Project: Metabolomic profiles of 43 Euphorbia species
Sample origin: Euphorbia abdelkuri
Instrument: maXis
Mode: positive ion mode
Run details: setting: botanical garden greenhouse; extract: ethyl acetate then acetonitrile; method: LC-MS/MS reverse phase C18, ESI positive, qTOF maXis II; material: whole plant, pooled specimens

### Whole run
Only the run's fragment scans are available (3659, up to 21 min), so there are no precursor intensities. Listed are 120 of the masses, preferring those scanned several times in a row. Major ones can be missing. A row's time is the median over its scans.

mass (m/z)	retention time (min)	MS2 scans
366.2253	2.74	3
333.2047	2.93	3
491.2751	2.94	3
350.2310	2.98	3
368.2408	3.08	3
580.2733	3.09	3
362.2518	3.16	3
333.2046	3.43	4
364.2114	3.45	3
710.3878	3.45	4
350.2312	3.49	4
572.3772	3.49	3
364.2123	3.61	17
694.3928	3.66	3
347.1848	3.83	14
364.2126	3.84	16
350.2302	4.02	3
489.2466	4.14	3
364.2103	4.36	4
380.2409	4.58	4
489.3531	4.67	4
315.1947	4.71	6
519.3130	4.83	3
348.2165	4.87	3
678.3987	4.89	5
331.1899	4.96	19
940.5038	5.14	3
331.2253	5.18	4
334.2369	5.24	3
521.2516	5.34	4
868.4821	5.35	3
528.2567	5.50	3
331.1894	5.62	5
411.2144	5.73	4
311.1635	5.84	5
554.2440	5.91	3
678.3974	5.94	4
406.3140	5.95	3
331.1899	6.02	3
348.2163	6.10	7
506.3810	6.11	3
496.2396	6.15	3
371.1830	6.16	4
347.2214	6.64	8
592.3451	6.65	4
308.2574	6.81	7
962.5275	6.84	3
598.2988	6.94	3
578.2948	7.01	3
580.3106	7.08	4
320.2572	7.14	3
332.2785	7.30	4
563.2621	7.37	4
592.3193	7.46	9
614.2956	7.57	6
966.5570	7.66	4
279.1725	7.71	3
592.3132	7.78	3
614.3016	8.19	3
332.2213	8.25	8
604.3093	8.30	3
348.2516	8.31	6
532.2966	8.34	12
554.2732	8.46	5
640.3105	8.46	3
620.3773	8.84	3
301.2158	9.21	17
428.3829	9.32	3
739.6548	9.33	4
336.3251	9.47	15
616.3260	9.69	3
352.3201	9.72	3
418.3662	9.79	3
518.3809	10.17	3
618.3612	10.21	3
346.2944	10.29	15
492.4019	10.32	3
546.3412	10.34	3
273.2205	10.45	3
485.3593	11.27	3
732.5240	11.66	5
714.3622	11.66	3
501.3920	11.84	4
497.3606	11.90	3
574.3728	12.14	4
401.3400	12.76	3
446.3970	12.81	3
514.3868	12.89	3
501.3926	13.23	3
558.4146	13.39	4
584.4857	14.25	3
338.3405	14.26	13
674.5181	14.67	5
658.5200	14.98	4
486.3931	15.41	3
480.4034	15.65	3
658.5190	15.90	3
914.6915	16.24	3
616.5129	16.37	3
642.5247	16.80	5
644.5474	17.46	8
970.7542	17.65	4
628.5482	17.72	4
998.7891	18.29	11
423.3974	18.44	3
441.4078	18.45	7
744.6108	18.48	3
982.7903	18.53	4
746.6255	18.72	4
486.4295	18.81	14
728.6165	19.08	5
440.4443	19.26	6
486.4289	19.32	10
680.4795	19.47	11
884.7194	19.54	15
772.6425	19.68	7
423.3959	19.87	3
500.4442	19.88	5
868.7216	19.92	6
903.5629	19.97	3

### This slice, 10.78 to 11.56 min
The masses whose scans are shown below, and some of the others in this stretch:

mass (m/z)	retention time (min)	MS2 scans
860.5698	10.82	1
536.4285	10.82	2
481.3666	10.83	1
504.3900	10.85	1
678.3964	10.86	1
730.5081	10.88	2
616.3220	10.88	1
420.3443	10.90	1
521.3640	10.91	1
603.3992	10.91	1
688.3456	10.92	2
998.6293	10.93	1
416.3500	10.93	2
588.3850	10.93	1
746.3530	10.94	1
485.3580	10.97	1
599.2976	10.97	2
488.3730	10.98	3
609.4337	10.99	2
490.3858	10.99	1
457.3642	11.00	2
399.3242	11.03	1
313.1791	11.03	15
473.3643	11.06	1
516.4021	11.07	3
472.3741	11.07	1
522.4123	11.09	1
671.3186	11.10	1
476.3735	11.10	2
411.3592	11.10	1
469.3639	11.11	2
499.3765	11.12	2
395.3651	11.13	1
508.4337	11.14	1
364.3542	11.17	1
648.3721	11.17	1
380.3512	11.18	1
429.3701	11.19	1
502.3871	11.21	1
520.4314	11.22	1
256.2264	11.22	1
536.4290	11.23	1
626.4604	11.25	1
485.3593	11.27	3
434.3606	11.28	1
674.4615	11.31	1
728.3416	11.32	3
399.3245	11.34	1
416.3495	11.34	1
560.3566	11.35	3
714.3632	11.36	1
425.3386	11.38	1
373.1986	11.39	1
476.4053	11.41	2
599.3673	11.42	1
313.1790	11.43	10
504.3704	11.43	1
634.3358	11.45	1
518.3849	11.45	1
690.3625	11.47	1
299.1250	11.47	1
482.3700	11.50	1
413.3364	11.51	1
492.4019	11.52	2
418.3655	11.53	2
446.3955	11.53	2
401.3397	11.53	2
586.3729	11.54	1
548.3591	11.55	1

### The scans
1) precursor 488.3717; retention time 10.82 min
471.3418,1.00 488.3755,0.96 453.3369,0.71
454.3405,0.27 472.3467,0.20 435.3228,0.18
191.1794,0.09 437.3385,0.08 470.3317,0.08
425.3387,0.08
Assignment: No confident formula. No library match.

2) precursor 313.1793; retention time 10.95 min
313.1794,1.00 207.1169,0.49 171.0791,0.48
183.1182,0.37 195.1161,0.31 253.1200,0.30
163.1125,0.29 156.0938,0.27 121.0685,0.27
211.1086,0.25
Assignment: Best ion formula, uncertain: C20H25O3+. A better scan would help confirm this.

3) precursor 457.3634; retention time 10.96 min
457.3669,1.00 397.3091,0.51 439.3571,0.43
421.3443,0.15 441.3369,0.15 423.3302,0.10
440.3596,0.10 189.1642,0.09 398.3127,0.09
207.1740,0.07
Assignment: Ion formula C30H49O3+; adduct and structure open. A better scan would help confirm this.

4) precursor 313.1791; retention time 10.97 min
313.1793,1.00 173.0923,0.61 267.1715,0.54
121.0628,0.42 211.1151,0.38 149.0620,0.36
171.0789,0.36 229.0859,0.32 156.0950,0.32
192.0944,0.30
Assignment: Best ion formula, uncertain: C20H25O3+. Some main peaks are unassigned, so the spectrum may be mixed.

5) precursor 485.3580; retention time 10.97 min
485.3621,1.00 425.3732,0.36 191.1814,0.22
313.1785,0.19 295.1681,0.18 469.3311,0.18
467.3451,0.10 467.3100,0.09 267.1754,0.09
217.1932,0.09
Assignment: No confident formula. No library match.

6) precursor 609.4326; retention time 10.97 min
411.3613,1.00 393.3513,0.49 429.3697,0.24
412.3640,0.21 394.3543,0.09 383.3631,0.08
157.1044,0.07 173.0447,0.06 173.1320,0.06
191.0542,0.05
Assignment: Likely formula C35H60O8 ([M+H]+, ion C35H61O8+). Class: Steroids and steroid derivatives.
Assigned peaks:
429.3697 = C29H49O2+
411.3613 = C29H47O+
383.3631 = C28H47+
191.0542 = C7H11O6+
173.1320 = C13H17+

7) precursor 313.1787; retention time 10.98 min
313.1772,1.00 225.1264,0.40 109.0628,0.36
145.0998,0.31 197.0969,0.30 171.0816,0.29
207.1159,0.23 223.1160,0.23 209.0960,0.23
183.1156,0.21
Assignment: Ion formula C20H25O3+; adduct and structure open.

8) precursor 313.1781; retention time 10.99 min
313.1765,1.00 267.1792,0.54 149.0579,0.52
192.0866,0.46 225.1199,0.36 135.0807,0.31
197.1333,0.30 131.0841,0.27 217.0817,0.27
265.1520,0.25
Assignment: Best ion formula, uncertain: C20H25O3+. Some main peaks are unassigned, so the spectrum may be mixed.

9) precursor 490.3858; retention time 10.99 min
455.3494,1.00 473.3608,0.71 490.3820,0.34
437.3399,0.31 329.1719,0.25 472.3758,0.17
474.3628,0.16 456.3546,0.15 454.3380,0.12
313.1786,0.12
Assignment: Ion formula C30H52NO4+; adduct and structure open.
Assigned peaks:
490.3820 = C30H52NO4+ precursor
473.3608 = C30H49O4+
472.3758 = C30H50NO3+
455.3494 = C30H47O3+
437.3399 = C30H45O2+

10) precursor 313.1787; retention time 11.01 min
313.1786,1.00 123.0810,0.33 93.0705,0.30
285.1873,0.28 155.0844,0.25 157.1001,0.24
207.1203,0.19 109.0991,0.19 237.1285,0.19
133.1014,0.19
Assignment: Best ion formula, uncertain: C20H25O3+.

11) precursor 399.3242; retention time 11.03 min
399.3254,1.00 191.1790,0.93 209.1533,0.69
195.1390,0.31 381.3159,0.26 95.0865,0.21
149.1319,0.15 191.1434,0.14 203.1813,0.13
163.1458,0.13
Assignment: No confident formula. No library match.

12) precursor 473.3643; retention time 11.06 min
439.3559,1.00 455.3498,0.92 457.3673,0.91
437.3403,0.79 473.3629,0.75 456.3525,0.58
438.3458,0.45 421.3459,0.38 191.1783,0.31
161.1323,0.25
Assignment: No confident formula. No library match.

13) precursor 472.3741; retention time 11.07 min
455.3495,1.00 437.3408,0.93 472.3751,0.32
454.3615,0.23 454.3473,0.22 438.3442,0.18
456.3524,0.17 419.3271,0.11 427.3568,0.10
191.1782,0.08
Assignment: Losses from the precursor: H2O to 454.3615. No confident formula. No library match.

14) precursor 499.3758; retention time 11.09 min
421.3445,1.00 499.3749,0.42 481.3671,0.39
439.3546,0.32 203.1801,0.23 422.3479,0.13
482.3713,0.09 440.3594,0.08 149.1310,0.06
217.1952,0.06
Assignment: Best ion formula, uncertain: C32H51O4+. Another ion of the same compound would help confirm this.
Assigned peaks:
499.3749 = C32H51O4+ precursor
439.3546 = C30H47O2+
421.3445 = C30H45O+

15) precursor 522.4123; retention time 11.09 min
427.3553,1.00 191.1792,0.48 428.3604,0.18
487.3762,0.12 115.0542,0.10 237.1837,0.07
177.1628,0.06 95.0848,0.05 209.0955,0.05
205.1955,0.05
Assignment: Ion formula C31H56NO5+; adduct and structure open.
Assigned peaks:
487.3762 = C31H51O4+
427.3553 = C29H47O2+
237.1837 = C15H25O2+
209.0955 = C15H13O+
177.1628 = C13H21+
115.0542 = C9H7+
95.0848 = C7H11+

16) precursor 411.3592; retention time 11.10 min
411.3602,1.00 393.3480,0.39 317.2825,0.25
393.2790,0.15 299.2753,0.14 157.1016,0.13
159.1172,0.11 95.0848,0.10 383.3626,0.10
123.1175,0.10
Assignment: Ion formula C29H47O+; adduct and structure open. A better scan would help confirm this.

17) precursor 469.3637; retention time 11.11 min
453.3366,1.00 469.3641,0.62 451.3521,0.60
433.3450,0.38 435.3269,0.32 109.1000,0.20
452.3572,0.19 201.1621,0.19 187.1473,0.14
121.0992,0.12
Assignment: Losses from the precursor: H2O to 451.3521. Fragments with one fitting formula: 109.1000 C8H13+. No confident formula. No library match.

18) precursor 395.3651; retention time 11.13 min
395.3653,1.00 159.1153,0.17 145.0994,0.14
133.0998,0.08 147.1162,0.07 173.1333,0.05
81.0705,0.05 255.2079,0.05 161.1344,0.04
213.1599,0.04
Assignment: Fragments with one fitting formula: 159.1153 C12H15+, 147.1162 C11H15+, 133.0998 C10H13+. No confident formula. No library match.

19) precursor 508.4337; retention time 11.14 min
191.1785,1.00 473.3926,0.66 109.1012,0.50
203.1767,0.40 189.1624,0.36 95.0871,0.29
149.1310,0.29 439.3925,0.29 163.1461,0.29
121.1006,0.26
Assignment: Fragments with one fitting formula: 109.1012 C8H13+. No confident formula. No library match.

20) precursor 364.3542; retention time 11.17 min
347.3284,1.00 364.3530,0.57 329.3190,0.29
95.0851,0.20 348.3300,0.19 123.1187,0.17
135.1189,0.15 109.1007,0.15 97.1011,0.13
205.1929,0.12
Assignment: Ion formula C24H46NO+; adduct and structure open.
Assigned peaks:
364.3530 = C24H46NO+ precursor
347.3284 = C24H43O+
329.3190 = C24H41+
205.1929 = C15H25+
109.1007 = C8H13+
97.1011 = C7H13+
95.0851 = C7H11+

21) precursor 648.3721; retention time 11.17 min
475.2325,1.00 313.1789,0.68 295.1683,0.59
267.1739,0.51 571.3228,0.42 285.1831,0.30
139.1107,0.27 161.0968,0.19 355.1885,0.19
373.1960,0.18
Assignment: Fragments with one fitting formula: 139.1107 C9H15O+. No confident formula. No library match.

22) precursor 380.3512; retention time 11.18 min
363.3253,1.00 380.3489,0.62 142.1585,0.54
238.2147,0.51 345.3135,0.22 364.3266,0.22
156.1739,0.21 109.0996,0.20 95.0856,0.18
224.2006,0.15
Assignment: Losses from the precursor: NH3 to 363.3253, H2O + NH3 to 345.3135. Fragments with one fitting formula: 156.1739 C10H22N+, 142.1585 C9H20N+, 95.0856 C7H11+. No confident formula. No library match.

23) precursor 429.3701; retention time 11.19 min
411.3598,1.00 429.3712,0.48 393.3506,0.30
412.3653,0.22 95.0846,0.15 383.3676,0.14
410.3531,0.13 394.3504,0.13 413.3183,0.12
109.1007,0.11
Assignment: Likely formula C29H48O2 ([M+H]+, ion C29H49O2+).
Possible structures for C29H48O2 [M+H]+ (probability):
CCC(CCC(C)C1CCC2C3C(=O)C=C4CC(O)CCC4(C)C3CCC12C)C(C)C 6%
CCC(CCC(C)C1CCC2C3C(C=O)=C4CC(O)CCC4(C)C3CCC12C)C(C)C 6%
Stigmastane-3,6-dione, CCC(CCC(C)C1CCC2C3CC(=O)C4CC(=O)CCC4(C)C3CCC12C)C(C)C 4%
not listed 84%
Assigned peaks:
429.3712 = C29H49O2+ precursor
411.3598 = C29H47O+
410.3531 = C29H46O+•
393.3506 = C29H45+
109.1007 = C8H13+
95.0846 = C7H11+

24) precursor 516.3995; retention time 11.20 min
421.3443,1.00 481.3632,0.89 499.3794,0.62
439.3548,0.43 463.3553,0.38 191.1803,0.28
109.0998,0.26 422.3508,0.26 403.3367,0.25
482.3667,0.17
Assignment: Likely formula C32H50O4 ([M+NH4]+, ion C32H54NO4+).
Assigned peaks:
481.3632 = C32H49O3+
463.3553 = C32H47O2+
439.3548 = C30H47O2+
422.3508 = C30H46O+•
421.3443 = C30H45O+
109.0998 = C8H13+

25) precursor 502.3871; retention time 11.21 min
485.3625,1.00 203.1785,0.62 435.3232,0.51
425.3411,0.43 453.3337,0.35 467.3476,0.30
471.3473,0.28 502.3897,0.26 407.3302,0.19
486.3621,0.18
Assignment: Best ion formula, uncertain: C31H52NO4+. Another ion of the same compound would help confirm this.

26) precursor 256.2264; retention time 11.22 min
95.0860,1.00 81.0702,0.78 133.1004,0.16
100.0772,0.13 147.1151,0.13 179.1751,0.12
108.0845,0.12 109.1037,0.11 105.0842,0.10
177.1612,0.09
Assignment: Ion formula C15H30NO2+; adduct and structure open.

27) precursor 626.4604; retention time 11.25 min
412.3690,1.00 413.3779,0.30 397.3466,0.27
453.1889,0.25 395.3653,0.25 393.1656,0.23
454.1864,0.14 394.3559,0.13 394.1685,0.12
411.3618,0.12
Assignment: Best ion formula, uncertain: C35H64NO8+. A better scan would help confirm this.

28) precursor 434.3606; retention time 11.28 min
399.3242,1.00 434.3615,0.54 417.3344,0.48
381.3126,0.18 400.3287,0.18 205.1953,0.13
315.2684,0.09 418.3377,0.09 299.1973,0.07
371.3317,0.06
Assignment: Best ion formula, uncertain: C27H48NO3+. Another ion of the same compound would help confirm this.
Assigned peaks:
434.3615 = C27H48NO3+ precursor
417.3344 = C27H45O3+
399.3242 = C27H43O2+
381.3126 = C27H41O+

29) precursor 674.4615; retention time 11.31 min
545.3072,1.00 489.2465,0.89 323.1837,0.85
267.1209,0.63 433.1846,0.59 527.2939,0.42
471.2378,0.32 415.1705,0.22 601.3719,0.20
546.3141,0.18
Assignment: Likely CC(C)(C)c1cc(CCC(=O)OCC(CO)(CO)COC(=O)CCc2cc(C(C)(C)C)c(O)c(C(C)(C)C)c2)cc(C(C)(C)C)c1O (C39H60O8, [M+NH4]+). Class: Benzene and substituted derivatives.
Possible structures for C39H60O8 [M+NH4]+ (probability):
CC(C)(C)c1cc(CCC(=O)OCC(CO)(CO)COC(=O)CCc2cc(C(C)(C)C)c(O)c(C(C)(C)C)c2)cc(C(C)(C)C)c1O 72%
not listed 28%
Assigned peaks:
601.3719 = C35H53O8+
546.3141 = C31H46O8+•
545.3072 = C31H45O8+
489.2465 = C27H37O8+
433.1846 = C23H29O8+
323.1837 = C18H27O5+
267.1209 = C14H19O5+

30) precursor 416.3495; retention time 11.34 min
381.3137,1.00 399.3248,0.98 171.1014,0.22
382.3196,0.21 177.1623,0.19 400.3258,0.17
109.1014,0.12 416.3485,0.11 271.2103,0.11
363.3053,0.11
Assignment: Ion formula C27H46NO2+; adduct and structure open.
Assigned peaks:
416.3485 = C27H46NO2+ precursor
399.3248 = C27H43O2+
381.3137 = C27H41O+
177.1623 = C13H21+
109.1014 = C8H13+

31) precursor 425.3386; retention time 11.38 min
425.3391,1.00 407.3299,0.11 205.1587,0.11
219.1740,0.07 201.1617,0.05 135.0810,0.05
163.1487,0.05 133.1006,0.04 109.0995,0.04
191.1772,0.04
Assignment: Ion formula C29H45O2+; adduct and structure open. A better scan would help confirm this.

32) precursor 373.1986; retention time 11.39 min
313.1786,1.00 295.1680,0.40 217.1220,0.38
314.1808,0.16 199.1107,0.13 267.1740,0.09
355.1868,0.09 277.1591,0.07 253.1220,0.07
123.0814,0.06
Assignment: Likely formula C22H28O5 ([M+H]+, ion C22H29O5+).
Assigned peaks:
355.1868 = C22H27O4+
313.1786 = C20H25O3+
295.1680 = C20H23O2+
199.1107 = C14H15O+

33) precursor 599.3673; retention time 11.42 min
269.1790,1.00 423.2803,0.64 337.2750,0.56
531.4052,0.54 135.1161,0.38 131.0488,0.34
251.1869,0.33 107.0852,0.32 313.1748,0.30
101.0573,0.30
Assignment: Fragments with one fitting formula: 135.1161 C10H15+, 107.0852 C8H11+. No confident formula. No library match.

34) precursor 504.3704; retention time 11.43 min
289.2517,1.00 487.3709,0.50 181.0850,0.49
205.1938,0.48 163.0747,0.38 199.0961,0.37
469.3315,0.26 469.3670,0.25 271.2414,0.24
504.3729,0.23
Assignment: Losses from the precursor: H2O + NH3 to 469.3315. No confident formula. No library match.

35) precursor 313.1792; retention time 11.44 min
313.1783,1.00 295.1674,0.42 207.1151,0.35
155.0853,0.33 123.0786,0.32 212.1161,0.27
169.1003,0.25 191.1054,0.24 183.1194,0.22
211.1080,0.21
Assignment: Best ion formula, uncertain: C20H25O3+.

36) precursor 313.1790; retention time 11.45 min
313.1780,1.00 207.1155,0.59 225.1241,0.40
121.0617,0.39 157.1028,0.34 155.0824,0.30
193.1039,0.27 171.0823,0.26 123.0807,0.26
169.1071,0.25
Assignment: Best ion formula, uncertain: C20H25O3+. A better scan would help confirm this. Some main peaks are unassigned, so the spectrum may be mixed.

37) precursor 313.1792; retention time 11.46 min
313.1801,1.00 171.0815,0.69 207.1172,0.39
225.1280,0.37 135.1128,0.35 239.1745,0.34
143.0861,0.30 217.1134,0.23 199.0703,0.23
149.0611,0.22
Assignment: No confident formula. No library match.

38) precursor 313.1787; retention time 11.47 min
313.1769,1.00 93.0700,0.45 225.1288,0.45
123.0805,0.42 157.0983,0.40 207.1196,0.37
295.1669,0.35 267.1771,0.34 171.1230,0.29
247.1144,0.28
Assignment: Ion formula C20H25O3+; adduct and structure open. Some main peaks are unassigned, so the spectrum may be mixed.

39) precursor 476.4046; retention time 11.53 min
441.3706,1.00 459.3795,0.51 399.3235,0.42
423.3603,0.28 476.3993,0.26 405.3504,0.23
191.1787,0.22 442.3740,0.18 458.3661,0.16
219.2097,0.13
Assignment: Likely formula C30H50O3 ([M+NH4]+, ion C30H54NO3+).
Assigned peaks:
459.3795 = C30H51O3+
441.3706 = C30H49O2+
423.3603 = C30H47O+
405.3504 = C30H45+
399.3235 = C27H43O2+
219.2097 = C16H27+

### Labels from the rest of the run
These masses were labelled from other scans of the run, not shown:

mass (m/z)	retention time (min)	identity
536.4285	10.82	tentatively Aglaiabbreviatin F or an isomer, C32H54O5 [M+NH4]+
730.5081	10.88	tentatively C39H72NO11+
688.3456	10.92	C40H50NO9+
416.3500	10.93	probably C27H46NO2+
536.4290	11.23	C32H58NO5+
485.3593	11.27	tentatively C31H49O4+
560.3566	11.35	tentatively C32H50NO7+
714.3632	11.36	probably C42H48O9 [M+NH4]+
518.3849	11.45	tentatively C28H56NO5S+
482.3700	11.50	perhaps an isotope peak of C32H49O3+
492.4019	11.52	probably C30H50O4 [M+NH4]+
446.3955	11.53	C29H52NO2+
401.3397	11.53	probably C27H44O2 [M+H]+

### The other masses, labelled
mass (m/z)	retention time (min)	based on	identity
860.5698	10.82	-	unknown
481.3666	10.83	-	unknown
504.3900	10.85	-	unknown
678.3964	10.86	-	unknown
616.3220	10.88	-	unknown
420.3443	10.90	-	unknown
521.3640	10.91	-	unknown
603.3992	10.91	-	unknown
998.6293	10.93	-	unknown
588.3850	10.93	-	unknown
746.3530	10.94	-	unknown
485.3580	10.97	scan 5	unknown
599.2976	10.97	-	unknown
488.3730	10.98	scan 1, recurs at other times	unknown (perhaps background, or a peak's tail)
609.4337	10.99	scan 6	probably C35H60O8 [M+H]+
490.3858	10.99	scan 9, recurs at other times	C30H52NO4+ (perhaps background, or a peak's tail)
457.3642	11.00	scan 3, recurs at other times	probably C30H49O3+ (perhaps background, or a peak's tail)
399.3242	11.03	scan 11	unknown
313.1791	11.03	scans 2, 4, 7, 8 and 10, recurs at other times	tentatively C20H25O3+ (perhaps background, or a peak's tail)
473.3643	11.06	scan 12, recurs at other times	unknown (perhaps background, or a peak's tail)
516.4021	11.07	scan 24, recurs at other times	probably C32H50O4 [M+NH4]+ (perhaps background, or a peak's tail)
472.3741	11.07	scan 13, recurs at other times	unknown (perhaps background, or a peak's tail)
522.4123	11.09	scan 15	C31H56NO5+
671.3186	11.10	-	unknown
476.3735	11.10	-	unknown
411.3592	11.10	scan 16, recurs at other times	probably C29H47O+ (perhaps background, or a peak's tail)
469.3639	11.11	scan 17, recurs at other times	unknown (perhaps background, or a peak's tail)
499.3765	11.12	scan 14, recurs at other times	tentatively C32H51O4+ (perhaps background, or a peak's tail)
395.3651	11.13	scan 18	unknown
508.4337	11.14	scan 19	unknown
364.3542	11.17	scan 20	C24H46NO+
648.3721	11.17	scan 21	unknown
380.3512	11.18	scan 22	unknown
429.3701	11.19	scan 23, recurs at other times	probably C29H48O2 [M+H]+ (perhaps background, or a peak's tail)
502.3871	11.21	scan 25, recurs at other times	tentatively C31H52NO4+ (perhaps background, or a peak's tail)
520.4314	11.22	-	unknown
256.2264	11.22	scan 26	probably C15H30NO2+
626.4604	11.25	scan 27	tentatively C35H64NO8+
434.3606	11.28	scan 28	tentatively C27H48NO3+
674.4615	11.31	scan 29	likely CC(C)(C)c1cc(CCC(=O)OCC(CO)(CO)COC(=O)CCc2cc(C(C)(C)C)c(O)c(C(C)(C)C)c2)cc(C(C)(C)C)c1O, C39H60O8 [M+NH4]+, usually a lab contaminant
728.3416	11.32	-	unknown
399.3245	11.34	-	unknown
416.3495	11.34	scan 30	C27H46NO2+
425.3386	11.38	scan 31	probably C29H45O2+
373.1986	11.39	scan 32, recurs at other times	probably C22H28O5 [M+H]+ (perhaps background, or a peak's tail)
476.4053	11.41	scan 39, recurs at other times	probably C30H50O3 [M+NH4]+ (perhaps background, or a peak's tail)
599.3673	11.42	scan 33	unknown
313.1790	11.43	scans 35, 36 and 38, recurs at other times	tentatively C20H25O3+ (perhaps background, or a peak's tail)
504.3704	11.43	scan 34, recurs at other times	unknown (perhaps background, or a peak's tail)
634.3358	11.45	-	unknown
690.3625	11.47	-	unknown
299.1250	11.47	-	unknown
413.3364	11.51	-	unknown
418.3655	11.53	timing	probably [M+NH4]+ of the molecule that gives 401.3397 (C27H44O2)
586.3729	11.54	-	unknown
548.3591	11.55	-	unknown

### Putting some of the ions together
- At 11.53 min, 2 masses probably come from one molecule, C27H44O2: 401.3397 [M+H]+ and 418.3655 [M+NH4]+.